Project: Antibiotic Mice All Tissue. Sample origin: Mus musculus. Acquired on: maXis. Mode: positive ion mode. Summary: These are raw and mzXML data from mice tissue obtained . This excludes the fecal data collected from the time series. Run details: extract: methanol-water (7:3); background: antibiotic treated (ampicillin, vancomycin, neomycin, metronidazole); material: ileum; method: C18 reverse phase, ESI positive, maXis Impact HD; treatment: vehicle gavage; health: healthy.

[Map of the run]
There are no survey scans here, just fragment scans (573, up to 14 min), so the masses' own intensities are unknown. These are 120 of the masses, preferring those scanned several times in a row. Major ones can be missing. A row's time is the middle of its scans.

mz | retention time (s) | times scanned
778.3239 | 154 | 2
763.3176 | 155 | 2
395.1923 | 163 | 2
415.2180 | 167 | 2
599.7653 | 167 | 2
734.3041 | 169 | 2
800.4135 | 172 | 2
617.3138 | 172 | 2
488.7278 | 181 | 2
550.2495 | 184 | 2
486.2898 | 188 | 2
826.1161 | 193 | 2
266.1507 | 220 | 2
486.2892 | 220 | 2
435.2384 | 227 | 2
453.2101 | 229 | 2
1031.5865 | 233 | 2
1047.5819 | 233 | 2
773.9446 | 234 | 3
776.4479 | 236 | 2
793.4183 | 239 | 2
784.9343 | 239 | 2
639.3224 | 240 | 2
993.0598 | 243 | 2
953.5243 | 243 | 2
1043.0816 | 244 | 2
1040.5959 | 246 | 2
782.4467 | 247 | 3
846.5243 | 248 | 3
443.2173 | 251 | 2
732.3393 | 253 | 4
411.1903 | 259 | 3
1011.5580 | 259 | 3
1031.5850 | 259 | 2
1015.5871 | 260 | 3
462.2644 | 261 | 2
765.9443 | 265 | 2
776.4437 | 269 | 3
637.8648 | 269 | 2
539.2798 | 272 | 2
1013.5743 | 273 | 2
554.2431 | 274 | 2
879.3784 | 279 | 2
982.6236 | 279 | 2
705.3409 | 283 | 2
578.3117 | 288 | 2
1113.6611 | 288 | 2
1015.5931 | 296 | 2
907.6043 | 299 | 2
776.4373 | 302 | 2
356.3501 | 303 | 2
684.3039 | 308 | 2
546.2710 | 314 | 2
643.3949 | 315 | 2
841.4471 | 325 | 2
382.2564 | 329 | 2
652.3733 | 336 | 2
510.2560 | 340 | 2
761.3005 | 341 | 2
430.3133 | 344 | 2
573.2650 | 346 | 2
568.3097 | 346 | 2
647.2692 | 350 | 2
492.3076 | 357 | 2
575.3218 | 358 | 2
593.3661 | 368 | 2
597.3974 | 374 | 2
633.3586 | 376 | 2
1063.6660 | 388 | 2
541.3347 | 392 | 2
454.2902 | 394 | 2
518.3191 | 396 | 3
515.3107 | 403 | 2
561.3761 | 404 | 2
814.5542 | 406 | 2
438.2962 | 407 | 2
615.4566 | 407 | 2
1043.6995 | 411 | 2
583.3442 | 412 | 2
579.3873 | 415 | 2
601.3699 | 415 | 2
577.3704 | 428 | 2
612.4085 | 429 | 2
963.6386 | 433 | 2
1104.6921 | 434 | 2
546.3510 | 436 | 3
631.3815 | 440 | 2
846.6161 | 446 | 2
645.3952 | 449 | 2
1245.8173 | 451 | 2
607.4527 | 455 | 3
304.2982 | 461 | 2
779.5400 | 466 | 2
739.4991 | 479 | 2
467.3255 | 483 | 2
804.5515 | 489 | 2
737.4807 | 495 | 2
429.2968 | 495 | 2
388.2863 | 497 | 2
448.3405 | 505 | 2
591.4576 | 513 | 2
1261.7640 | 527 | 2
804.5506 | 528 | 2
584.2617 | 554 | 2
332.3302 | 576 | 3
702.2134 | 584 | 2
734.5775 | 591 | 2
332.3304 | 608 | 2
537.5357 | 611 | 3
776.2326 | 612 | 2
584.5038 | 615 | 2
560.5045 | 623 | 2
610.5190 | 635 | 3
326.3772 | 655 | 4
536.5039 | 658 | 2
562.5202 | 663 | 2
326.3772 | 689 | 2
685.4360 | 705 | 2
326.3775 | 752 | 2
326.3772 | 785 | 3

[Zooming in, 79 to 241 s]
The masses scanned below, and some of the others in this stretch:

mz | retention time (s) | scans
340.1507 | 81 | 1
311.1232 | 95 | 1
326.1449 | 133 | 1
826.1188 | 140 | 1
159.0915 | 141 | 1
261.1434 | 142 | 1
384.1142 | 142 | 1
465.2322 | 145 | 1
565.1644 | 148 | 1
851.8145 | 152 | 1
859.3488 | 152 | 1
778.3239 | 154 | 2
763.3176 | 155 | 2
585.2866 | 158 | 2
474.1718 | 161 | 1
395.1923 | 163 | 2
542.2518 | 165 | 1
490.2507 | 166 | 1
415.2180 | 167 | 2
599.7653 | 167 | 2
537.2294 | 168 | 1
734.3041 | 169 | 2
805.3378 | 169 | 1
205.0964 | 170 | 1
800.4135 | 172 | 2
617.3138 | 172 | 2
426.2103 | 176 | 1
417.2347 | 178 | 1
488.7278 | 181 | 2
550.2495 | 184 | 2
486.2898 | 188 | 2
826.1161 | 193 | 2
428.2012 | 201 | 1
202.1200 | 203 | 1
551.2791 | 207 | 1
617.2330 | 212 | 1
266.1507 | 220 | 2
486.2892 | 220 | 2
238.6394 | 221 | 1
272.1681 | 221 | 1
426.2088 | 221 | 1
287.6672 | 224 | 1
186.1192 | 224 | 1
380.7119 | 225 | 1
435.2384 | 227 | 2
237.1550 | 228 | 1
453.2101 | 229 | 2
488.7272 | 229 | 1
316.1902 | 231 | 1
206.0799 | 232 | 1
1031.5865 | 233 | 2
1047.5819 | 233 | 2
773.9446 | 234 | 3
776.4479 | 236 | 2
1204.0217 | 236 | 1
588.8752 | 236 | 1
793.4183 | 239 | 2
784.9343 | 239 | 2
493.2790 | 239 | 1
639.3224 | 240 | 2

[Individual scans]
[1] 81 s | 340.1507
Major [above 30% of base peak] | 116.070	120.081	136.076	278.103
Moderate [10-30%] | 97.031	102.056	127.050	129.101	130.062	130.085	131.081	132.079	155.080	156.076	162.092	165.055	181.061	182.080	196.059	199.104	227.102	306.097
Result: Small ions: 131.081 C5H11N2O2+, 120.081 C8H10N+, 116.070 C5H10NO2+, 102.056 C4H8NO2+. Commonly read as 120.081 (phenylalanine immonium), though other structures fit.

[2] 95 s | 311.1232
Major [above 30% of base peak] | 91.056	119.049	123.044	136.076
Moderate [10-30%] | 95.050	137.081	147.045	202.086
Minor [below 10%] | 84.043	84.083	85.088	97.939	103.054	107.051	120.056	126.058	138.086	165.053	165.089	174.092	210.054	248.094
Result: [M+H]+ of C14H18N2O6, probably Glutamyltyrosine, NC(CCC(=O)NC(Cc1ccc(O)cc1)C(=O)O)C(=O)O. Class: Carboxylic acids and derivatives.
Annotated peaks:
m/z 84.043 C4H6NO+
m/z 95.050 C6H7O+ (piece *c1ccc(O)cc1)
m/z 103.054 C8H7+
m/z 119.049 C8H7O+ loss of C6H12N2O5
m/z 123.044 C7H7O2+ loss of C7H12N2O4
m/z 136.076 C8H10NO+ tyrosine immonium
m/z 147.045 C9H7O2+ loss of C5H12N2O4
m/z 165.053 C9H9O3+ (piece *C(Cc1ccc(O)cc1)C(=O)O)
m/z 174.092 C11H12NO+ loss of C3H7NO5
m/z 202.086 C12H12NO2+ loss of C2H7NO4
m/z 210.054 C13H8NO2+
Chance of each structure for C14H18N2O6 [M+H]+:
Glutamyltyrosine, NC(CCC(=O)NC(Cc1ccc(O)cc1)C(=O)O)C(=O)O (89%)
none of these (11%)

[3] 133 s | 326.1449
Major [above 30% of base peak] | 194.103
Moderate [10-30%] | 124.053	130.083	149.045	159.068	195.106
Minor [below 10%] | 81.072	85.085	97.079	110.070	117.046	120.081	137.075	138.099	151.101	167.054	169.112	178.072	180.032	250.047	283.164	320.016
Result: Ion C13H20N5O5+, likely [M+H]+ of C13H19N5O5; structure open.
Annotated peaks:
m/z 110.070 C5H8N3+
m/z 117.046 C7H5N2+
m/z 120.081 C8H10N+

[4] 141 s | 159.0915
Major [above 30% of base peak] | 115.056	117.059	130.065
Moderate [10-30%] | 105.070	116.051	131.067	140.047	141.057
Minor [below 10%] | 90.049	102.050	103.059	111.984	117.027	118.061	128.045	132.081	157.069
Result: Small ions: 132.081 C9H10N+, 130.065 C9H8N+, 105.070 C8H9+. Commonly read as 130.065 (indole methylene), though other structures fit.

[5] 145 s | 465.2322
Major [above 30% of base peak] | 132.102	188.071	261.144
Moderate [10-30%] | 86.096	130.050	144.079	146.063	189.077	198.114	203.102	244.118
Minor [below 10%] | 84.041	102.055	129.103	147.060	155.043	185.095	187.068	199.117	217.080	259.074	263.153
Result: Small ions: 130.050 C5H8NO3+, 102.055 C4H8NO2+, 86.096 C5H12N+.

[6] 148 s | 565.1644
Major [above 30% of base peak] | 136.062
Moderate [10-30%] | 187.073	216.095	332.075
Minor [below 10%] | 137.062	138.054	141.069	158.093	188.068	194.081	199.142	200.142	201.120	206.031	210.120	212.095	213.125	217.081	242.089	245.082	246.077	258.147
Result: Best ion formula, uncertain: C20H26N10O8P+. Class: Purine nucleotides.
Annotated peaks:
m/z 141.069 C11H9+
Chance of each structure for C20H25N10O8P [M+H]+:
dApdA, Nc1ncnc2c1ncn2C1CC(O)C(COP(=O)(O)OC2CC(n3cnc4c(N)ncnc43)OC2CO)O1 (20%)
Cc1cn(C2CC(N=[N+]=[N-])C(COP(=O)(O)OCC3CCC(n4cnc5c(N)ncnc54)O3)O2)c(=O)[nH]c1=O (5%)
Nc1ncnc2c1ncn2C1CC(O)C(COP(=O)(O)OCC2OC(n3cnc4c(N)ncnc43)CC2O)O1 (4%)
none of these (71%)

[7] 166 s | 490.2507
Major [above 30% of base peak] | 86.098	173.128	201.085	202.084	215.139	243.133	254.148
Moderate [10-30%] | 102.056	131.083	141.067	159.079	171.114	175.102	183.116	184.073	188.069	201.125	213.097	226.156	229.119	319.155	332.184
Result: Ion C20H36N5O9+, likely [M+H]+ of C20H35N5O9; structure open. A better scan would help confirm this.
Annotated peaks:
m/z 102.056 C4H8NO2+
m/z 173.128 C8H17N2O2+
m/z 183.116 C14H15+
m/z 215.139 C10H19N2O3+
m/z 229.119 C10H17N2O4+
m/z 243.133 C11H19N2O4+

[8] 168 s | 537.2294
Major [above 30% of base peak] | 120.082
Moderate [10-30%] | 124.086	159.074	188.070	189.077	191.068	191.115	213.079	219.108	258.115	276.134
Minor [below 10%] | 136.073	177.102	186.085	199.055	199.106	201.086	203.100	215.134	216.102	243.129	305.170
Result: Small ions: 120.082 C8H10N+. Commonly read as 120.082 (phenylalanine immonium), though other structures fit.

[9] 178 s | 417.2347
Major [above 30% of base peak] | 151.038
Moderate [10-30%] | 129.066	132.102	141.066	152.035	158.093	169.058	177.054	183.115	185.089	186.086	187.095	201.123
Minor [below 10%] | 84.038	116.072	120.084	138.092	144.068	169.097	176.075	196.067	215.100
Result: Small ions: 138.092 C8H12NO+, 132.102 C6H14NO2+, 116.072 C5H10NO2+.

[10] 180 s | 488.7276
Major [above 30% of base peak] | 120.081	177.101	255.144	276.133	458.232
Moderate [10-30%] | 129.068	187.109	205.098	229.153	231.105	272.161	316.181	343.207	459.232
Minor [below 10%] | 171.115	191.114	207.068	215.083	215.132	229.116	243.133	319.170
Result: Small ions: 120.081 C8H10N+. Commonly read as 120.081 (phenylalanine immonium), though other structures fit.

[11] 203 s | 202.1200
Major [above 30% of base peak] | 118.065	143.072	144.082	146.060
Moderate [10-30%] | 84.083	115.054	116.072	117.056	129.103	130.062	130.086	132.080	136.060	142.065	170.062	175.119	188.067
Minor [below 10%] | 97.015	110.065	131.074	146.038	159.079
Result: Small ions: 142.065 C10H8N+, 129.103 C6H13N2O+.

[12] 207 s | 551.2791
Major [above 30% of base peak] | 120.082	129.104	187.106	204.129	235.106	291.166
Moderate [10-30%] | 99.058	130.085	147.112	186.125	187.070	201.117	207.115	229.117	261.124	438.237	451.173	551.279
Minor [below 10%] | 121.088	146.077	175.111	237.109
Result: Ion C25H39N6O8+, likely [M+H]+ of C25H38N6O8; structure open. Class: Polypeptides. A better scan would help confirm this.
Annotated peaks:
m/z 120.082 C8H10N+
m/z 175.111 C12H15O+
m/z 207.115 C16H15+
m/z 229.117 C10H17N2O4+
m/z 261.124 C14H17N2O3+
m/z 291.166 C11H23N4O5+
m/z 551.279 C25H39N6O8+ precursor
Chance of each structure for C25H38N6O8 [M+H]+:
CC(=O)NC(C)C(=O)NC(Cc1ccccc1)C(=O)NC(CO)C(=O)NCC(=O)NC(CCCCN)C(=O)O (in silico) (18%)
none of these (82%)

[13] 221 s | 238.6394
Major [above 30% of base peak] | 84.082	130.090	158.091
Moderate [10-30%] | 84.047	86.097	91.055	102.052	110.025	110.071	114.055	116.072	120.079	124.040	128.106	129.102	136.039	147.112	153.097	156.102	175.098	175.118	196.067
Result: Unassigned.

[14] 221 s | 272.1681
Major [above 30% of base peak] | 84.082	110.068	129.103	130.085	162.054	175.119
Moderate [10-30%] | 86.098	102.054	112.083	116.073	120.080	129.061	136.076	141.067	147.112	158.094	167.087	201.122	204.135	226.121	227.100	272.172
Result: Small ions: 147.112 C6H15N2O2+, 102.054 C4H8NO2+.

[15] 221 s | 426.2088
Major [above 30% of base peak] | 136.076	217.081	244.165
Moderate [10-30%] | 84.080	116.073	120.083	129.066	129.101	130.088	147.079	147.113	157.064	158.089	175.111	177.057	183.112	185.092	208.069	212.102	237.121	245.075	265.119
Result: Small ions: 84.080 C5H10N+. Commonly read as 84.080 (lysine or pipecolate immonium), though other structures fit.

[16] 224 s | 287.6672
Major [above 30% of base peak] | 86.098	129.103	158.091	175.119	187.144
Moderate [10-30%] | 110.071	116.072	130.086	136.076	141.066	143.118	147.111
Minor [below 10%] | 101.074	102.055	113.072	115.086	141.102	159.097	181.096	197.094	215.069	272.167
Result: Unassigned.

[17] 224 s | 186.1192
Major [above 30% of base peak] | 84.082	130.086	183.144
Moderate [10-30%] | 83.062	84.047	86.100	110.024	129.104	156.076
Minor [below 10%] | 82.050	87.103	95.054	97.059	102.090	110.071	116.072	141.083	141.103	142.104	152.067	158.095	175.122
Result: No annotation.

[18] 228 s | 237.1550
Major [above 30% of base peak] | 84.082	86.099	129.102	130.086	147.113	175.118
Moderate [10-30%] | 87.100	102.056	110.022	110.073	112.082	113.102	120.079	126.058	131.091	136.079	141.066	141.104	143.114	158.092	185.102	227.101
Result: Small ions: 102.056 C4H8NO2+. Tentative formulas, best first: C8H21N4O4+ 0.12.

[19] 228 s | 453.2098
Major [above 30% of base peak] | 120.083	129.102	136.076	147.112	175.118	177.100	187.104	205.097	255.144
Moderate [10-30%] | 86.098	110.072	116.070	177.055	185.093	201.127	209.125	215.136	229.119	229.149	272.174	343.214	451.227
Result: Small ions: 147.112 C6H15N2O2+, 116.070 C5H10NO2+.

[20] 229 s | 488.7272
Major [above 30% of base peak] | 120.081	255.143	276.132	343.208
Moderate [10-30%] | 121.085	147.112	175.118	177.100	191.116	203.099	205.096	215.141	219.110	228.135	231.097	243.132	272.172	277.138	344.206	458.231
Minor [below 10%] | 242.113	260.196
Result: Small ions: 147.112 C6H15N2O2+, 120.081 C8H10N+. Commonly read as 120.081 (phenylalanine immonium), though other structures fit.

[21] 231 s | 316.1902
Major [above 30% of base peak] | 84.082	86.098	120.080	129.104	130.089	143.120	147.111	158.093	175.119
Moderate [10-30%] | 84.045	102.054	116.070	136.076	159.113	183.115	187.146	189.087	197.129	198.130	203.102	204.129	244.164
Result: Best ion formula, uncertain: C19H26NO3+. This spectrum alone may not be enough to confirm it. Much of the strong signal is not assigned to this ion.

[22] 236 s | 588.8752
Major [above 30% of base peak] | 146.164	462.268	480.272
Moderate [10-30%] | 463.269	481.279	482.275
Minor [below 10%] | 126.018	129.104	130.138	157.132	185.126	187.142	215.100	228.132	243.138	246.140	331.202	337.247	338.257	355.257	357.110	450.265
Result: Small ions: 146.164 C7H20N3+, 126.018 C5H4NO3+.

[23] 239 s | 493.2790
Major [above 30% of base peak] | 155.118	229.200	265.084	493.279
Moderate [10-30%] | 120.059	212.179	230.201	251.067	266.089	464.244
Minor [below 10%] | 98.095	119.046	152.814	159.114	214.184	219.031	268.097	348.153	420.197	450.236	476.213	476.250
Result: Unknown.

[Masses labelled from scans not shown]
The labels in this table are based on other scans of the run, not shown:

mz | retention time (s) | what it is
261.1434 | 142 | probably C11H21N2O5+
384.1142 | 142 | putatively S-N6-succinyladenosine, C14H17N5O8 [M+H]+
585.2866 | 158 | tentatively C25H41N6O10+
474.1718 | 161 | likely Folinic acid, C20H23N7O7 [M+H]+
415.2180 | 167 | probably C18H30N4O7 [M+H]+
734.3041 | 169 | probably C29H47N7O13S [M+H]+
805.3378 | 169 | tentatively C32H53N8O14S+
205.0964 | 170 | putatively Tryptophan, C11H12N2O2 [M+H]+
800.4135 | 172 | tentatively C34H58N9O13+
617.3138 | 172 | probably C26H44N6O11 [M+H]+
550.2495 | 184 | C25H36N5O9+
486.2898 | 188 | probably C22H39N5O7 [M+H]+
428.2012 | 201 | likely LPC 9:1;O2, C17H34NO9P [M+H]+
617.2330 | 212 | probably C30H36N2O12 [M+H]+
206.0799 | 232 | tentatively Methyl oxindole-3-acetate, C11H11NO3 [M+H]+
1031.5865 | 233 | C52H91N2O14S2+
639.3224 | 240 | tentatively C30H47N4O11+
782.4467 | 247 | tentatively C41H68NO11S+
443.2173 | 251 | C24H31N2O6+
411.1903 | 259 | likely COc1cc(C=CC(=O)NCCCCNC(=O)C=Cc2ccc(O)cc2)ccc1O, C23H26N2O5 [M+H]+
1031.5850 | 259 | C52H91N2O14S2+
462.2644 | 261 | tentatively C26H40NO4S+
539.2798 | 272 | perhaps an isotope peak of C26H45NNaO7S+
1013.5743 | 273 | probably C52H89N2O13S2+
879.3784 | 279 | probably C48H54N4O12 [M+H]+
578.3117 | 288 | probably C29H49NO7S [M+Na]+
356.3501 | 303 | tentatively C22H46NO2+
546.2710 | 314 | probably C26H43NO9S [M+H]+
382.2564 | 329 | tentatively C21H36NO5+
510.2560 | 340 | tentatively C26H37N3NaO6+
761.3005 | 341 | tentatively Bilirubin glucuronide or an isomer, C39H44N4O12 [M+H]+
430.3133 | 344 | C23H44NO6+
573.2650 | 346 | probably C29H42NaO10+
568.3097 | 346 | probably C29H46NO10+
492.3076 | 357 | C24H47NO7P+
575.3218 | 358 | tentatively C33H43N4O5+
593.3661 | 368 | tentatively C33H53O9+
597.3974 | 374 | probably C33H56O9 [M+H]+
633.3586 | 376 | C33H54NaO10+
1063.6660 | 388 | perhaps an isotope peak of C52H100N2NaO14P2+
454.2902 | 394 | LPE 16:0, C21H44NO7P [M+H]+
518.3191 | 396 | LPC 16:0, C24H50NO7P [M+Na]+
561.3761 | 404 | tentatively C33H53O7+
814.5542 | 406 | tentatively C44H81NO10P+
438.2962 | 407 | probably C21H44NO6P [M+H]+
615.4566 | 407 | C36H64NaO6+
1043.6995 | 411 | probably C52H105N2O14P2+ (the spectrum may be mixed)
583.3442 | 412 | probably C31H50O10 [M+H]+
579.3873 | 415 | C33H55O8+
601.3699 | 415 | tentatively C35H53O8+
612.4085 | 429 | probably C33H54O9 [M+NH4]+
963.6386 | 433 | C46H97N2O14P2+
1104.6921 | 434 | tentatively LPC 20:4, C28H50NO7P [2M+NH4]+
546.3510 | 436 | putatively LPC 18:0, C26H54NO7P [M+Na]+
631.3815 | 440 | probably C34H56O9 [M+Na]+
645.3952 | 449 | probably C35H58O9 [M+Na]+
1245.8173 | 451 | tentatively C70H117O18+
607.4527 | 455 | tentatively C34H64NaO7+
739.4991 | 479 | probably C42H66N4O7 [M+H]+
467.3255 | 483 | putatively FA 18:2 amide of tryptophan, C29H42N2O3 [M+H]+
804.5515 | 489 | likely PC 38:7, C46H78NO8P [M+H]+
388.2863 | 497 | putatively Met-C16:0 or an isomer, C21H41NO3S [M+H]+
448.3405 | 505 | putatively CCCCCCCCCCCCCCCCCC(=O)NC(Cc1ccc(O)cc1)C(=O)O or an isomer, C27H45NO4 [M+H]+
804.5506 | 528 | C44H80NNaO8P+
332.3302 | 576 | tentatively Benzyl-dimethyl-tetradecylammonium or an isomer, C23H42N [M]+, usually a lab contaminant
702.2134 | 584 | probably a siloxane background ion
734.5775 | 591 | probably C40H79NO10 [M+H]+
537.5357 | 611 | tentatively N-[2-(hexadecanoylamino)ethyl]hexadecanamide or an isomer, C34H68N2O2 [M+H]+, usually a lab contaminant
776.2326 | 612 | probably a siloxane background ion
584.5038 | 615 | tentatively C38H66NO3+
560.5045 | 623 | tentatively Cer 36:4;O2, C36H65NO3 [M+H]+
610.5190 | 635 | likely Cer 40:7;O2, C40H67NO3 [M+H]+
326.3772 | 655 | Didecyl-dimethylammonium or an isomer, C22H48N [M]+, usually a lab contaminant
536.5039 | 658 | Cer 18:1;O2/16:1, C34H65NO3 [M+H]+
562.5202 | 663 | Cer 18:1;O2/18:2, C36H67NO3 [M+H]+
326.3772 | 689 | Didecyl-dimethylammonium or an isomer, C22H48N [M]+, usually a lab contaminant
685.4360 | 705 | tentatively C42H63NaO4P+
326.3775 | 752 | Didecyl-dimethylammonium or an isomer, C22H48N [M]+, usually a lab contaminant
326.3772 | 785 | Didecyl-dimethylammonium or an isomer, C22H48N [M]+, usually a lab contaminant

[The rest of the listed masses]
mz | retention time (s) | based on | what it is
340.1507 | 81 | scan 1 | no label
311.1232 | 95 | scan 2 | likely Glutamyltyrosine, C14H18N2O6 [M+H]+
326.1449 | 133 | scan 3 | probably C13H19N5O5 [M+H]+
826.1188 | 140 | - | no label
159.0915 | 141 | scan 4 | no label
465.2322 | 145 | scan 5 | no label
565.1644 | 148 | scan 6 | tentatively C20H26N10O8P+
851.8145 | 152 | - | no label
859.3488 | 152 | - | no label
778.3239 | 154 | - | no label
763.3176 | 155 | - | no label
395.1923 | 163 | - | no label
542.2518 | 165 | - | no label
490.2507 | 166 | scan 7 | probably C20H35N5O9 [M+H]+
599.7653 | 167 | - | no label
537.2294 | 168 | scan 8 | no label
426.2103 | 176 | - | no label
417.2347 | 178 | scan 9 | no label
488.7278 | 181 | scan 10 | no label
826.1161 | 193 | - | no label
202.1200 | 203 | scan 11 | no label
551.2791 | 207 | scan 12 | probably C25H38N6O8 [M+H]+
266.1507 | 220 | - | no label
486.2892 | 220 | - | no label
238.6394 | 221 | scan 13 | no label
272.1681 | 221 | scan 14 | no label
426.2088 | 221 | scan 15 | no label
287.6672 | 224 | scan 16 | no label
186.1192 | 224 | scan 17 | no label
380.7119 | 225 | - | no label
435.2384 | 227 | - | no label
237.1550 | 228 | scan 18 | no label
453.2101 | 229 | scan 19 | no label
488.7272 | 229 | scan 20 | no label
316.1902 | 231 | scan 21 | tentatively C19H26NO3+ (the spectrum may be mixed)
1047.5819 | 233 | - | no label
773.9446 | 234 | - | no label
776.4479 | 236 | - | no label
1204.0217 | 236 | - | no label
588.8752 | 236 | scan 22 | no label
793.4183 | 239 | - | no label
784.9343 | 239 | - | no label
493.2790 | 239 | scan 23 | no label
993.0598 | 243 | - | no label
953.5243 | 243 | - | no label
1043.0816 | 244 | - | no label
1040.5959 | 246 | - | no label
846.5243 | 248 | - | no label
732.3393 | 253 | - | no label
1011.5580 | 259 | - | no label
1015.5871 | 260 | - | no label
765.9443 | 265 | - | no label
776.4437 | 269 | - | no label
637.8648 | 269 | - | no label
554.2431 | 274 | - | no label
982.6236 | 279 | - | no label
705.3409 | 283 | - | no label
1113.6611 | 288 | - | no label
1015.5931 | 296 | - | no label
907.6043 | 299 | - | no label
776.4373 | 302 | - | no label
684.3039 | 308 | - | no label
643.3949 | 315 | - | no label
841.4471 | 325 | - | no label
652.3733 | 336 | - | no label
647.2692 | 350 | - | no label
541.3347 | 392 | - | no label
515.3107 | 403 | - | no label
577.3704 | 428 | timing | probably [M+H-H2O]+ of the molecule that gives 612.4085 (C33H54O9)
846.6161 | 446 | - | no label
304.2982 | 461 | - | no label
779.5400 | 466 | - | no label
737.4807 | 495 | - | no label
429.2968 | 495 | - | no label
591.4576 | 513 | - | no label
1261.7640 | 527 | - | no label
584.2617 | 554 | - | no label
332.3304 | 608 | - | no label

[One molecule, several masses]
- At 429 s, 2 masses probably come from one molecule, C33H54O9: 612.4085 [M+NH4]+ and 577.3704 [M+H-H2O]+.